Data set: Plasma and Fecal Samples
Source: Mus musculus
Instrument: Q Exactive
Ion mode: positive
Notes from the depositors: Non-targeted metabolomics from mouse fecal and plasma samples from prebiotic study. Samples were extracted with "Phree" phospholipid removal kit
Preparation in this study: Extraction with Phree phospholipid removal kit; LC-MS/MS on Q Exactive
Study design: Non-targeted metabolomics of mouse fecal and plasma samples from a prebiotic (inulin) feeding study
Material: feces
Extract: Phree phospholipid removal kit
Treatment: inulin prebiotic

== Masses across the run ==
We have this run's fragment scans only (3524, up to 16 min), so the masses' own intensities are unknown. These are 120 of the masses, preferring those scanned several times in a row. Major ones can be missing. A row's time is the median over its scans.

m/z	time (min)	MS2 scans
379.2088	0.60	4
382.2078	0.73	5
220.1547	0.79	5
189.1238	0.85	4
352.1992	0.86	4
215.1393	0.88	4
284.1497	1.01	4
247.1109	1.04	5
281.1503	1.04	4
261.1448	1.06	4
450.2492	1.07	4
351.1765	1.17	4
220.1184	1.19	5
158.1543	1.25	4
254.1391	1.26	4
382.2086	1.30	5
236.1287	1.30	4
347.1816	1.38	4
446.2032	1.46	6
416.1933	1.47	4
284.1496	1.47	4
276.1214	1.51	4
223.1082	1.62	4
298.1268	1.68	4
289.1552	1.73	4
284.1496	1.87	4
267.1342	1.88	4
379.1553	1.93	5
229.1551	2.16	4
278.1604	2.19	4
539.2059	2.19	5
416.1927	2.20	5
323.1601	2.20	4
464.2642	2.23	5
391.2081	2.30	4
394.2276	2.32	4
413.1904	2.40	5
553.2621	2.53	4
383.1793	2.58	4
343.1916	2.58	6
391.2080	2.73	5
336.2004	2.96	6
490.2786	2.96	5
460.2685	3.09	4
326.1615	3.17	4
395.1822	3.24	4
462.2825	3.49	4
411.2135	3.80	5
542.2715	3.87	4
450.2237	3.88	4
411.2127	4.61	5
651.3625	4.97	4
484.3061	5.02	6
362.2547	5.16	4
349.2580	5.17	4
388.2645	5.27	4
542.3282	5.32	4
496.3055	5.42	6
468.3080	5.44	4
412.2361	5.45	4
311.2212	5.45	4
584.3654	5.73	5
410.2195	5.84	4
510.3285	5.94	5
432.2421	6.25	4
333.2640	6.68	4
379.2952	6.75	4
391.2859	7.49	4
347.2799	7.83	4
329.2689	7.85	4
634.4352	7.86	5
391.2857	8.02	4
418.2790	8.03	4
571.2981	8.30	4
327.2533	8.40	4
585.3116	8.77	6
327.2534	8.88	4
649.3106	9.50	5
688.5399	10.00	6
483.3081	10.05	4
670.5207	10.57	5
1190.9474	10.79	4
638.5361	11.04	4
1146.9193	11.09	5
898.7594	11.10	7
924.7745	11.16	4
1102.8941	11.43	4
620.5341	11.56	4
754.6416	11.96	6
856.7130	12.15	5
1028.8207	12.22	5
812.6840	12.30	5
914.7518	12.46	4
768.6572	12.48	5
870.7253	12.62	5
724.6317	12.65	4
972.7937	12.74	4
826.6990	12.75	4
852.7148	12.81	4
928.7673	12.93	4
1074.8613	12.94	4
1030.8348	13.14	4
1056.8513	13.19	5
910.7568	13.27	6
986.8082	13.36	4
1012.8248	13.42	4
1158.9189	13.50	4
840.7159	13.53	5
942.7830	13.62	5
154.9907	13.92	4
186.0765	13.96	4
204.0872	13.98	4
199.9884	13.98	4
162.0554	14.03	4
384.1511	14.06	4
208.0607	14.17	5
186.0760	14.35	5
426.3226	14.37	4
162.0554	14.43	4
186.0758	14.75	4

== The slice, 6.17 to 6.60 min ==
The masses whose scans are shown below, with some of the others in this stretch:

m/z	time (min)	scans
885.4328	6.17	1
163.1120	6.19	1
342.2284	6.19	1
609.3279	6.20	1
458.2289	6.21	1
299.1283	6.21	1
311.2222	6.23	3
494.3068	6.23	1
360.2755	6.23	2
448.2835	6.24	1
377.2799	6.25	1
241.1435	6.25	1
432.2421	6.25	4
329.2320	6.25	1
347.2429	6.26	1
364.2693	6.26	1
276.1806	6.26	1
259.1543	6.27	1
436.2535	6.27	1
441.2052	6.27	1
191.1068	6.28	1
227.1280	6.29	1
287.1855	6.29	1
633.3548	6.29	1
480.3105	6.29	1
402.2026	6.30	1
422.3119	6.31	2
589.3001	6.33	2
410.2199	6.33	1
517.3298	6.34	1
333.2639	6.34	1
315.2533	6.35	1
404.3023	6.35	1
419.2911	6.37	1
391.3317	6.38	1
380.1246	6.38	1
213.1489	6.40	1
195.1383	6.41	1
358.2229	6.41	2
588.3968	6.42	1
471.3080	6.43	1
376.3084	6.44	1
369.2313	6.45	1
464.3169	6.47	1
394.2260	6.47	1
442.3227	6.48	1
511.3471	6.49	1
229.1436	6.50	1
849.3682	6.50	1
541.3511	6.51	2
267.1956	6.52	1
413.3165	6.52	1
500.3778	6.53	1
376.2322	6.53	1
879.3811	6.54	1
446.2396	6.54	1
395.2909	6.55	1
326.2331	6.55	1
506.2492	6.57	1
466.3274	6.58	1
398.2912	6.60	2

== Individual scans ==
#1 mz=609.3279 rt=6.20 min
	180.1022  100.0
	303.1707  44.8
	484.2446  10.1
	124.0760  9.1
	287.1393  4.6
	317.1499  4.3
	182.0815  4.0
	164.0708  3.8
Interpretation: C33H45N4O7+; most likely C33H44N4O7 as [M+H]+. No structure assigned. Class: Tetrapyrroles and derivatives.
Peak formulas, by exact mass:
- 484.2446: C26H34N3O6+ (loss of C7H11NO)
- 317.1499: C17H21N2O4+
- 303.1707: C17H23N2O3+
- 287.1393: C16H19N2O3+
- 180.1022: C10H14NO2+
- 124.0760: C7H10NO+

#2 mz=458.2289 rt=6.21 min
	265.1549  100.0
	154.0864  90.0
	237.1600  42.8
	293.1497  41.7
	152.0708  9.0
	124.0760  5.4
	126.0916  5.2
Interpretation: Tentative formulas, best first: C24H32N3O6+, score 0.73. The first would be C24H31N3O6 as [M+H]+. Assuming C24H32N3O6+: assigned ions: 293.1497 C15H21N2O4+, 265.1549 C14H21N2O3+, 237.1600 C13H21N2O2+, 154.0864 C8H12NO2+, 152.0708 C8H10NO2+, 126.0916 C7H12NO+, 124.0760 C7H10NO+. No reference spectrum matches.

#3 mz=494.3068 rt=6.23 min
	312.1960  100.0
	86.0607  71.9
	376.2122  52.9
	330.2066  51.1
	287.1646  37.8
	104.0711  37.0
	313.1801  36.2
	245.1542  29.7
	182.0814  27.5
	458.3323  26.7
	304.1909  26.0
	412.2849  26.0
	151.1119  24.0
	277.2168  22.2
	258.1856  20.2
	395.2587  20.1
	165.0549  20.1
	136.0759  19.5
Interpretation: Mass differences fit HCl to 458.3323. Fragments with one fitting formula: 104.0711 C4H10NO2+, 86.0607 C4H8NO+. No formula scored well. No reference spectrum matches.

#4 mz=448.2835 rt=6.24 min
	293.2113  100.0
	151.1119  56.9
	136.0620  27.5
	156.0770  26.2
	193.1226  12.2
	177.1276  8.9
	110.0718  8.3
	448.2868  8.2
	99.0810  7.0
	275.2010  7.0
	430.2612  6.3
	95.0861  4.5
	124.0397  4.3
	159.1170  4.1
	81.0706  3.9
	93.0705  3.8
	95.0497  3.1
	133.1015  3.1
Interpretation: Fragments with one fitting formula: 156.0770 C6H10N3O2+, 99.0810 C6H11O+. No formula scored well. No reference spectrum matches.

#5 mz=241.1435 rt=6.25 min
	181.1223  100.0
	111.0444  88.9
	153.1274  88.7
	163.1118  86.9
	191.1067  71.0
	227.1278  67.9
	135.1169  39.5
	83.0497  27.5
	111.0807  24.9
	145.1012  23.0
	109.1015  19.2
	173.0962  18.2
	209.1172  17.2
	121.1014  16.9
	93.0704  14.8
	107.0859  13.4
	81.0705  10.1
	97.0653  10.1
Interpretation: C13H21O4+; most likely C13H20O4 as [M+H]+. No structure assigned.
Peak formulas, by exact mass:
- 227.1278: C12H19O4+ (loss of CH2)
- 209.1172: C12H17O3+ (loss of CH4O)
- 191.1067: C12H15O2+
- 181.1223: C11H17O2+ (loss of C2H4O2)
- 173.0962: C12H13O+
- 163.1118: C11H15O+ (loss of C2H6O3)
- 153.1274: C10H17O+ (loss of C3H4O3)
- 145.1012: C11H13+
- 135.1169: C10H15+ (loss of C3H6O4)
- 121.1014: C9H13+ (loss of C4H8O4)
- 111.0807: C7H11O+ (loss of C6H10O3)
- 111.0444: C6H7O2+ (loss of C7H14O2)
- 109.1015: C8H13+ (loss of C5H8O4)
- 107.0859: C8H11+ (loss of C5H10O4)
- 97.0653: C6H9O+ (loss of C7H12O3)
- 93.0704: C7H9+ (loss of C6H12O4)
- 83.0497: C5H7O+ (loss of C8H14O3)
- 81.0705: C6H9+ (loss of C7H12O4)
Possible structures for C13H20O4 [M+H]+ (probability):
- methyl 7-(3-hydroxy-5-oxocyclopenten-1-yl)heptanoate, COC(=O)CCCCCCC1=CC(O)CC1=O 0.09
- methyl 7-(2,5-dioxocyclopentyl)heptanoate, COC(=O)CCCCCCC1C(=O)CCC1=O 0.09
- methyl 7-(2-methyl-5-oxo-2H-furan-4-yl)heptanoate, COC(=O)CCCCCCC1=CC(C)OC1=O 0.04
- methyl 7-(4-hydroxy-5-oxocyclopenten-1-yl)heptanoate, COC(=O)CCCCCCC1=CCC(O)C1=O 0.04
- not listed 0.74

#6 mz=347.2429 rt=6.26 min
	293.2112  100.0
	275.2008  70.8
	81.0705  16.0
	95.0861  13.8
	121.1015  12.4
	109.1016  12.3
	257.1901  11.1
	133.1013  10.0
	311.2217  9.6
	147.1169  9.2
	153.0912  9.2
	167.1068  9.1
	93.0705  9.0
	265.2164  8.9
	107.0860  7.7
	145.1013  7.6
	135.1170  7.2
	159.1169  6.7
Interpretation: C18H35O6+; most likely C18H34O6 as [M+H]+. No structure assigned. Class: Fatty Acyls.
Peak formulas, by exact mass:
- 311.2217: C18H31O4+ (loss of 2 H2O)
- 293.2112: C18H29O3+ (loss of 3 H2O)
- 275.2008: C18H27O2+
- 265.2164: C17H29O2+
- 257.1901: C18H25O+
- 167.1068: C10H15O2+
- 159.1169: C12H15+
- 153.0912: C9H13O2+
- 147.1169: C11H15+
- 145.1013: C11H13+
- 135.1170: C10H15+
- 133.1013: C10H13+
- 121.1015: C9H13+
- 109.1016: C8H13+
- 107.0860: C8H11+
- 95.0861: C7H11+
- 93.0705: C7H9+
- 81.0705: C6H9+

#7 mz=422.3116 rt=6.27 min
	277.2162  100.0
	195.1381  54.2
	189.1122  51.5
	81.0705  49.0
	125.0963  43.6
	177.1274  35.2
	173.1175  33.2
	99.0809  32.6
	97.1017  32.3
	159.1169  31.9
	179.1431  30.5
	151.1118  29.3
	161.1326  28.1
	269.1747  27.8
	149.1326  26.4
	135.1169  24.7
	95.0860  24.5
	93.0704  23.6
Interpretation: Likely the lipid MG 18:1;O3 (C21H40O7, [M+NH4]+).
Peak formulas, by exact mass:
- 277.2162: C18H29O2+
- 195.1381: C12H19O2+
- 189.1122: C9H17O4+
- 179.1431: C12H19O+
- 177.1274: C12H17O+
- 173.1175: C9H17O3+
- 161.1326: C12H17+
- 159.1169: C12H15+
- 151.1118: C10H15O+
- 149.1326: C11H17+
- 135.1169: C10H15+
- 125.0963: C8H13O+
- 99.0809: C6H11O+
- 97.1017: C7H13+
- 95.0860: C7H11+
- 93.0704: C7H9+
- 81.0705: C6H9+

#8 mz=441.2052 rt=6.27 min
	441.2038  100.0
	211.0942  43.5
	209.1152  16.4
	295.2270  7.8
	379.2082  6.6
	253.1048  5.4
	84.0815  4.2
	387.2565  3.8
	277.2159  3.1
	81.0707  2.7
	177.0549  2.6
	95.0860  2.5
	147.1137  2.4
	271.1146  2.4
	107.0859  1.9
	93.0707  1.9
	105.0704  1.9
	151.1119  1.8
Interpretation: Fragments with one fitting formula: 95.0860 C7H11+, 84.0815 C5H10N+, 81.0707 C6H9+. No formula scored well. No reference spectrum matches.

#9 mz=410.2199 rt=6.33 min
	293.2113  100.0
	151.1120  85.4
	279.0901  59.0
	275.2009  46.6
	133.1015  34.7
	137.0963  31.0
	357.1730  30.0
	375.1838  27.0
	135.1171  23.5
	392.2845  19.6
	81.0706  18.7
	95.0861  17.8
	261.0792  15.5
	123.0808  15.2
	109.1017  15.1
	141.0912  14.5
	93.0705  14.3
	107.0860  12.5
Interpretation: Mass differences fit H2O + NH3 to 375.1838. Fragments with one fitting formula: 135.1171 C10H15+, 133.1015 C10H13+, 123.0808 C8H11O+, 109.1017 C8H13+, 107.0860 C8H11+, 95.0861 C7H11+, 93.0705 C7H9+, 81.0706 C6H9+. No formula scored well. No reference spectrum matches.

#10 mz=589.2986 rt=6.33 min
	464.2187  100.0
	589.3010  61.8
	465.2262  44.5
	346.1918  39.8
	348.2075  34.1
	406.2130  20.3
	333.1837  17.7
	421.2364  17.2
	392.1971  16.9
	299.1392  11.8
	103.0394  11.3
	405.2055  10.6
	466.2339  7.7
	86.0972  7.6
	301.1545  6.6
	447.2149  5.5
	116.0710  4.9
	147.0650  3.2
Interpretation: Fragments with one fitting formula: 103.0394 C4H7O3+, 86.0972 C5H12N+. No formula scored well. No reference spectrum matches.

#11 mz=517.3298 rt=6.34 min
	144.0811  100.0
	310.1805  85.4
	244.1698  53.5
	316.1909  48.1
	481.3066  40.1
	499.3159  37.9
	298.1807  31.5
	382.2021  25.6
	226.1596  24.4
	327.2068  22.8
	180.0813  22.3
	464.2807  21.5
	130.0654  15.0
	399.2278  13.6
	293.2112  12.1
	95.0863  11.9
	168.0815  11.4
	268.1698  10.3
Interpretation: Fragments with one fitting formula: 144.0811 C10H10N+, 130.0654 C9H8N+, 95.0863 C7H11+. Tentative formulas, best first: C29H45N2O6+, score 0.42. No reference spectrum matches.

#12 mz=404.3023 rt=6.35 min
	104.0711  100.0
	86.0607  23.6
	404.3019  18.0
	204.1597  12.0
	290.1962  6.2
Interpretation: Ion formula probably C21H42NO6+. Another ion of the same compound would help confirm this.
Peak formulas, by exact mass:
- 404.3019: precursor
- 290.1962: C14H28NO5+ (loss of C7H14O)
- 204.1597: C10H22NO3+
- 104.0711: C4H10NO2+
- 86.0607: C4H8NO+

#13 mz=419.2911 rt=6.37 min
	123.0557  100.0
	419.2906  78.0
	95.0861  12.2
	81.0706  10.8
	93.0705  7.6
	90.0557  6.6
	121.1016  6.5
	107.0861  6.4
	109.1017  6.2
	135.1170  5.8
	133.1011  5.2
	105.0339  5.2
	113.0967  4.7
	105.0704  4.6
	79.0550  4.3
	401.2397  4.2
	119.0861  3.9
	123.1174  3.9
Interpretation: Tentative formulas, best first: C24H39N2O4+, score 0.70. The first would be C24H38N2O4 as [M+H]+. Assuming C24H39N2O4+: peaks explained: 135.1170 C10H15+, 133.1011 C10H13+, 123.0557 C6H7N2O+, 121.1016 C9H13+, 113.0967 C7H13O+, 109.1017 C8H13+, 107.0861 C8H11+, 105.0704 C8H9+, 105.0339 C7H5O+, 95.0861 C7H11+, 93.0705 C7H9+, 90.0557 C3H8NO2+, 81.0706 C6H9+, 79.0550 C6H7+. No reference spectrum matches.

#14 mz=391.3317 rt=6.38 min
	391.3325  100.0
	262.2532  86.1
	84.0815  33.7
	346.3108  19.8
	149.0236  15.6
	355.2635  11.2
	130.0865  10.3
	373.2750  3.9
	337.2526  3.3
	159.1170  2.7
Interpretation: Mass differences fit CH3NO to 346.3108. Fragments with one fitting formula: 84.0815 C5H10N+. Commonly read as 84.0815 (lysine or pipecolate immonium), though other structures fit. Tentative formulas, best first: C24H43N2O2+, score 0.30. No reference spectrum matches.

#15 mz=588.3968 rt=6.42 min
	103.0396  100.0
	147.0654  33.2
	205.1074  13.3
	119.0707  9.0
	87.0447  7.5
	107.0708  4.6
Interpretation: Ion formula probably C27H58NO12+.
Peak formulas, by exact mass:
- 205.1074: C9H17O5+
- 147.0654: C6H11O4+
- 119.0707: C5H11O3+
- 107.0708: C4H11O3+
- 103.0396: C4H7O3+
- 87.0447: C4H7O2+

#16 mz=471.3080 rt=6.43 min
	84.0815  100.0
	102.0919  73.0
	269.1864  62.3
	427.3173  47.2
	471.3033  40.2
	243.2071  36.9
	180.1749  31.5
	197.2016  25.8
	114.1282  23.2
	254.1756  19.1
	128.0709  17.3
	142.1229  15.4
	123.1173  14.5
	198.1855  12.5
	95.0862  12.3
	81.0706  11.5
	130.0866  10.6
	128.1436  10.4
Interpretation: C24H43N2O7+; most likely C24H42N2O7 as [M+H]+. No structure assigned. This scan alone may not settle the call.
Peak formulas, by exact mass:
- 471.3033: precursor
- 427.3173: C23H43N2O5+ (loss of CO2)
- 269.1864: C14H25N2O3+
- 254.1756: C14H24NO3+
- 243.2071: C13H27N2O2+
- 198.1855: C12H24NO+
- 197.2016: C12H25N2+
- 180.1749: C12H22N+
- 142.1229: C8H16NO+
- 130.0866: C6H12NO2+
- 128.1436: C8H18N+
- 128.0709: C6H10NO2+
- 123.1173: C9H15+
- 114.1282: C7H16N+
- 102.0919: C5H12NO+
- 95.0862: C7H11+
- 84.0815: C5H10N+
- 81.0706: C6H9+

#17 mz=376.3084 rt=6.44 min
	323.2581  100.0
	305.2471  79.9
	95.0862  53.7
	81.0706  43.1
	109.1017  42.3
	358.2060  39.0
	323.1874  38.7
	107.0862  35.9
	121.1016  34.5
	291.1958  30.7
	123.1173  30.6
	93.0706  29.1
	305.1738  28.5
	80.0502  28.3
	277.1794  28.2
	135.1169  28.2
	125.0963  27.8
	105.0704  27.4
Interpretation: Fragments with one fitting formula: 135.1169 C10H15+, 123.1173 C9H15+, 121.1016 C9H13+, 109.1017 C8H13+, 107.0862 C8H11+, 105.0704 C8H9+, 95.0862 C7H11+, 93.0706 C7H9+, 81.0706 C6H9+, 80.0502 C5H6N+. No formula scored well. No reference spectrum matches.

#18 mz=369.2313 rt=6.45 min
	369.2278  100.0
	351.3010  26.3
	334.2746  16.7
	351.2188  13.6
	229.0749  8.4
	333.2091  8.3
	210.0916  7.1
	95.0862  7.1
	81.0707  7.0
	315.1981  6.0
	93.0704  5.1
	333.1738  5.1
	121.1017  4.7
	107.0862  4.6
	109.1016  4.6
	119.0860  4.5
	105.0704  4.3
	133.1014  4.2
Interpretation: Fragments with one fitting formula: 133.1014 C10H13+, 121.1017 C9H13+, 119.0860 C9H11+, 109.1016 C8H13+, 107.0862 C8H11+, 105.0704 C8H9+, 95.0862 C7H11+, 93.0704 C7H9+, 81.0707 C6H9+. No formula scored well. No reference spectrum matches.

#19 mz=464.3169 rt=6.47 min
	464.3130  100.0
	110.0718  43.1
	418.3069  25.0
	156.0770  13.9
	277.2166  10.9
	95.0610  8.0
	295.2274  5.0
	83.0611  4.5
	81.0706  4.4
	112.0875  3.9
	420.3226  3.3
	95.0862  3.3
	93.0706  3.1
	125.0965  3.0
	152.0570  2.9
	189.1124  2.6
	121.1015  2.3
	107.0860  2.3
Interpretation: Fragments with one fitting formula: 156.0770 C6H10N3O2+, 125.0965 C8H13O+, 121.1015 C9H13+, 107.0860 C8H11+, 95.0862 C7H11+, 95.0610 C5H7N2+, 93.0706 C7H9+, 83.0611 C4H7N2+, 81.0706 C6H9+. No formula scored well. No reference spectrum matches.

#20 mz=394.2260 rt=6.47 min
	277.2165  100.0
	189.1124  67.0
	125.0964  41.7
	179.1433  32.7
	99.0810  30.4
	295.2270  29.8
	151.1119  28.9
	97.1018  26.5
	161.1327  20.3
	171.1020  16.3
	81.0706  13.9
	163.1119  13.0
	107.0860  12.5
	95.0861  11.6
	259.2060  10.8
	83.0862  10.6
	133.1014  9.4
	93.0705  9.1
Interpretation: Fragments with one fitting formula: 161.1327 C12H17+, 133.1014 C10H13+, 125.0964 C8H13O+, 107.0860 C8H11+, 99.0810 C6H11O+, 97.1018 C7H13+, 95.0861 C7H11+, 93.0705 C7H9+, 83.0862 C6H11+, 81.0706 C6H9+. No formula scored well. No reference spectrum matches.

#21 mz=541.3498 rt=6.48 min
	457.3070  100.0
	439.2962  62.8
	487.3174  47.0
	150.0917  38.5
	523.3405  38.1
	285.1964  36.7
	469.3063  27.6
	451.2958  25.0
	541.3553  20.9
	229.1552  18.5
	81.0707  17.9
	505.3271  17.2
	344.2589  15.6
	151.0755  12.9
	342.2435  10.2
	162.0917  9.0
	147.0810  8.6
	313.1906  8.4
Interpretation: Ion formula probably C28H49N2O8+. Another ion of the same compound would help confirm this.
Peak formulas, by exact mass:
- 541.3553: precursor
- 523.3405: C28H47N2O7+ (loss of H2O)
- 505.3271: C28H45N2O6+ (loss of 2 H2O)
- 487.3174: C28H43N2O5+ (loss of 3 H2O)
- 469.3063: C28H41N2O4+
- 457.3070: C27H41N2O4+
- 451.2958: C28H39N2O3+
- 439.2962: C27H39N2O3+
- 344.2589: C22H34NO2+ (loss of C6H15NO6)
- 285.1964: C18H25N2O+
- 229.1552: C11H21N2O3+
- 162.0917: C10H12NO+
- 151.0755: C9H11O2+
- 150.0917: C9H12NO+
- 147.0810: C10H11O+
- 81.0707: C6H9+

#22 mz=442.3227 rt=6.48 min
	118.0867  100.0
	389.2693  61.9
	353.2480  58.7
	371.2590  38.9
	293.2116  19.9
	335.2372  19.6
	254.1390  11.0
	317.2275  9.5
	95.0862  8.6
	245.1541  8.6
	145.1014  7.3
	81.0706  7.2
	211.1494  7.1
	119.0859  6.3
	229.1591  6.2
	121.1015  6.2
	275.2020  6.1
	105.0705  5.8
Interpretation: Fragments with one fitting formula: 145.1014 C11H13+, 121.1015 C9H13+, 119.0859 C9H11+, 118.0867 C5H12NO2+, 105.0705 C8H9+, 95.0862 C7H11+, 81.0706 C6H9+. No formula scored well. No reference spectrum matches.

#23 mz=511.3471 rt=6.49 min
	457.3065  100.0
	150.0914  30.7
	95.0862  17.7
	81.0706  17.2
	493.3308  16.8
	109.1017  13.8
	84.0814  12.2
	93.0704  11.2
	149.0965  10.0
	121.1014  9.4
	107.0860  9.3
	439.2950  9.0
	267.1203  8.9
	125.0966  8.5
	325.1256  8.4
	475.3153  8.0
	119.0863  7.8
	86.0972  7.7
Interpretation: Fragments with one fitting formula: 149.0965 C10H13O+, 125.0966 C8H13O+, 121.1014 C9H13+, 119.0863 C9H11+, 109.1017 C8H13+, 107.0860 C8H11+, 95.0862 C7H11+, 93.0704 C7H9+, 86.0972 C5H12N+, 84.0814 C5H10N+, 81.0706 C6H9+. No formula scored well. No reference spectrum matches.

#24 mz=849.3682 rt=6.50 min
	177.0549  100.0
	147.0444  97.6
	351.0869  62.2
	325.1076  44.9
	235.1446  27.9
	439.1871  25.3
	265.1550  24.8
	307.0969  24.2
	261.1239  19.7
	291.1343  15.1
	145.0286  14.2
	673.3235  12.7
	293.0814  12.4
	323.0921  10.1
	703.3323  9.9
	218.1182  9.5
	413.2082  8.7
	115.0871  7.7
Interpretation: C47H53N4O11+; most likely C47H52N4O11 as [M+H]+. No structure assigned.
Peak formulas, by exact mass:
- 673.3235: C37H45N4O8+ (loss of C10H8O3)
- 439.1871: C24H27N2O6+
- 413.2082: C23H29N2O5+
- 307.0969: C19H15O4+
- 291.1343: C15H19N2O4+
- 265.1550: C14H21N2O3+
- 261.1239: C14H17N2O3+
- 235.1446: C13H19N2O2+
- 218.1182: C13H16NO2+
- 177.0549: C10H9O3+
- 147.0444: C9H7O2+
- 145.0286: C9H5O2+
- 115.0871: C5H11N2O+

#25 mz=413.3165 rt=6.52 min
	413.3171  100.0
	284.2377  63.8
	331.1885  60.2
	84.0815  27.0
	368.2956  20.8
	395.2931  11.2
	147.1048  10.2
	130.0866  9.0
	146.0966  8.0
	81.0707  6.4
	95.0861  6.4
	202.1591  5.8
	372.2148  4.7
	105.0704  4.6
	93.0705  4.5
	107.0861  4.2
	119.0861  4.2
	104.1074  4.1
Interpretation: Mass differences fit CH3NO to 368.2956. Fragments with one fitting formula: 146.0966 C10H12N+, 130.0866 C6H12NO2+, 119.0861 C9H11+, 107.0861 C8H11+, 105.0704 C8H9+, 104.1074 C5H14NO+, 95.0861 C7H11+, 93.0705 C7H9+, 84.0815 C5H10N+, 81.0707 C6H9+. Commonly read as 84.0815 (lysine or pipecolate immonium), though other structures fit. No formula scored well. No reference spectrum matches.

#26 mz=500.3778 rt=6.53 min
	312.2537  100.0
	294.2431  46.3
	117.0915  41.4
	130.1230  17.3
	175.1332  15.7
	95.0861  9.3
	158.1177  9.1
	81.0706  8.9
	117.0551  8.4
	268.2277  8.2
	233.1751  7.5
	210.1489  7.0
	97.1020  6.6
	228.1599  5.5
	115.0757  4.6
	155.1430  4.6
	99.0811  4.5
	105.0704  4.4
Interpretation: Ion formula probably C24H54NO9+. This scan alone may not settle the call.

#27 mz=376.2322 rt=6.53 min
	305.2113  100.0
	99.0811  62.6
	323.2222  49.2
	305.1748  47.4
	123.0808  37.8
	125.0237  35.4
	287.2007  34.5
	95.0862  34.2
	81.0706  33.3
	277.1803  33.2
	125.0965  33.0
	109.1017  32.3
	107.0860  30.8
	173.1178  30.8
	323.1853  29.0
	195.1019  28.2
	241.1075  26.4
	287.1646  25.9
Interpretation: Ion formula probably C18H34NO7+. Another ion of the same compound would help confirm this.
Peak formulas, by exact mass:
- 323.1853: C18H27O5+ (loss of 2 H2O + NH3)
- 305.1748: C18H25O4+
- 287.1646: C18H23O3+
- 277.1803: C17H25O3+
- 195.1019: C11H15O3+
- 173.1178: C9H17O3+
- 125.0965: C8H13O+
- 125.0237: C6H5O3+
- 123.0808: C8H11O+
- 109.1017: C8H13+
- 107.0860: C8H11+
- 99.0811: C6H11O+
- 95.0862: C7H11+
- 81.0706: C6H9+

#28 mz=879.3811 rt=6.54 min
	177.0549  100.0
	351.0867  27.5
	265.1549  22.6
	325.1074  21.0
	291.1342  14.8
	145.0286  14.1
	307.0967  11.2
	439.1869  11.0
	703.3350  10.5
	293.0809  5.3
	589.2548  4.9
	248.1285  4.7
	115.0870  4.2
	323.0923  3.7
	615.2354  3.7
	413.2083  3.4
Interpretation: C48H55N4O12+; most likely C48H54N4O12 as [M+H]+. No structure assigned.
Peak formulas, by exact mass:
- 703.3350: C38H47N4O9+ (loss of C10H8O3)
- 439.1869: C24H27N2O6+
- 325.1074: C19H17O5+
- 307.0967: C19H15O4+
- 293.0809: C18H13O4+
- 291.1342: C15H19N2O4+
- 265.1549: C14H21N2O3+
- 248.1285: C14H18NO3+
- 177.0549: C10H9O3+
- 145.0286: C9H5O2+
- 115.0870: C5H11N2O+

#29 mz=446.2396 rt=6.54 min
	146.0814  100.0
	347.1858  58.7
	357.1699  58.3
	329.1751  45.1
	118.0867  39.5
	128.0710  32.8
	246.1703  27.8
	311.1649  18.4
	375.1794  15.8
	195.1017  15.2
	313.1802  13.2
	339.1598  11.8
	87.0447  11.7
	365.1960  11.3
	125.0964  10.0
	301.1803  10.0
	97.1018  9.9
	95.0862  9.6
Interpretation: Tentative formulas, best first: C21H36NO9+, score 0.83. Assuming C21H36NO9+: assigned product ions: 375.1794 C21H27O6+, 365.1960 C20H29O6+, 357.1699 C21H25O5+, 347.1858 C20H27O5+, 329.1751 C20H25O4+, 313.1802 C20H25O3+, 311.1649 C20H23O3+, 301.1803 C19H25O3+, 246.1703 C12H24NO4+, 195.1017 C11H15O3+, 125.0964 C8H13O+, 97.1018 C7H13+, 95.0862 C7H11+, 87.0447 C4H7O2+. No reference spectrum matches.

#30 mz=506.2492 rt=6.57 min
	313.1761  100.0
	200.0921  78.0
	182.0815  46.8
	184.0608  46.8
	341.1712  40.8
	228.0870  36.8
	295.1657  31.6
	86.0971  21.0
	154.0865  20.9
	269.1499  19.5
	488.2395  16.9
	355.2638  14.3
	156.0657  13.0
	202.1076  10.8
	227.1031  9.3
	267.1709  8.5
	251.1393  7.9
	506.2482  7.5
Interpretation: Mass differences fit H2O to 488.2395. Fragments with one fitting formula: 86.0971 C5H12N+. Commonly read as 86.0971 (leucine or isoleucine immonium), though other structures fit. Tentative formulas, best first: C25H36N3O8+, score 0.30. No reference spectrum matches.

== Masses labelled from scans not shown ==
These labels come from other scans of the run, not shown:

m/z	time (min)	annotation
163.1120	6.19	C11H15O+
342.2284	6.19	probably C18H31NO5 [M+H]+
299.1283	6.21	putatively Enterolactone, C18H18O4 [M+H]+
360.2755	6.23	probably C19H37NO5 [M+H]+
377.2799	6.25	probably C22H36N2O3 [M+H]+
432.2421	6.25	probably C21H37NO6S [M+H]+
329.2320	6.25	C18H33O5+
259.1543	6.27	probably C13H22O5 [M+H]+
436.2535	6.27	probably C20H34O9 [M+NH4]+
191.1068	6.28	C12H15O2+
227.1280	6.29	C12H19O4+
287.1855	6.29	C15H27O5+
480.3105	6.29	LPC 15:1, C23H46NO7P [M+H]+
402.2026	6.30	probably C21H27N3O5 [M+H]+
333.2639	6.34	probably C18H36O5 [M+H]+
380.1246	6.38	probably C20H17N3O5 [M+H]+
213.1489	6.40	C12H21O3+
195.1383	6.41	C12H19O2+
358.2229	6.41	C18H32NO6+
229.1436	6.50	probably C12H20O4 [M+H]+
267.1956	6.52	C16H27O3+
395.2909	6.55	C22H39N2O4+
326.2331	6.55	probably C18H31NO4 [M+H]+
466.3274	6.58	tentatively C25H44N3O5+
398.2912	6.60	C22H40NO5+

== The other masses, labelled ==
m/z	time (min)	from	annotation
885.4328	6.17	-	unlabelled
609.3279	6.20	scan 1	probably C33H44N4O7 [M+H]+
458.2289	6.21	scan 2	unlabelled
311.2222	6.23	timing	probably [M+H-2H2O]+ of the molecule that gives 347.2429 (C18H34O6)
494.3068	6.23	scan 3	unlabelled
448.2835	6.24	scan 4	unlabelled
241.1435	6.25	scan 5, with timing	probably [M+H-H2O]+ of the molecule that gives 259.1543 (C13H22O5)
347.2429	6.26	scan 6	probably C18H34O6 [M+H]+
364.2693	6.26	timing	probably [M+NH4]+ of the molecule that gives 347.2429 (C18H34O6)
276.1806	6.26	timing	probably [M+NH4]+ of the molecule that gives 259.1543 (C13H22O5)
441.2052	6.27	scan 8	unlabelled
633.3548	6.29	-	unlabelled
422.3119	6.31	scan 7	likely MG 18:1;O3, C21H40O7 [M+NH4]+
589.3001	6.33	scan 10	unlabelled
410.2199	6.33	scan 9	unlabelled
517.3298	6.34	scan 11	unlabelled
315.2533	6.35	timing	probably [M+H-H2O]+ of the molecule that gives 333.2639 (C18H36O5)
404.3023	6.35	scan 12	tentatively C21H42NO6+
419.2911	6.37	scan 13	unlabelled
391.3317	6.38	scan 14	unlabelled
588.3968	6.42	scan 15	tentatively C27H58NO12+
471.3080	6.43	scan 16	probably C24H42N2O7 [M+H]+
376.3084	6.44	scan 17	unlabelled
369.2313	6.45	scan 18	unlabelled
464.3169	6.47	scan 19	unlabelled
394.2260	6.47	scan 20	unlabelled
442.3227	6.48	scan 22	unlabelled
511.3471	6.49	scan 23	unlabelled
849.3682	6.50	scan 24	probably C47H52N4O11 [M+H]+
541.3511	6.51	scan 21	tentatively C28H49N2O8+
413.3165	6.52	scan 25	unlabelled
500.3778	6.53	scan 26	tentatively C24H54NO9+
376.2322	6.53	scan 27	tentatively C18H34NO7+
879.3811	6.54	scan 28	probably C48H54N4O12 [M+H]+
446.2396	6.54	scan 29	unlabelled
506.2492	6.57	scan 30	unlabelled

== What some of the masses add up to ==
- At 6.26 min, 3 masses probably come from one molecule, C18H34O6: 347.2429 [M+H]+, 364.2693 [M+NH4]+ and 311.2222 [M+H-2H2O]+.
- At 6.27 min, 3 masses probably come from one molecule, C13H22O5: 259.1543 [M+H]+, 276.1806 [M+NH4]+ and 241.1435 [M+H-H2O]+.
- At 6.34 min, 2 masses probably come from one molecule, C18H36O5: 333.2639 [M+H]+ and 315.2533 [M+H-H2O]+.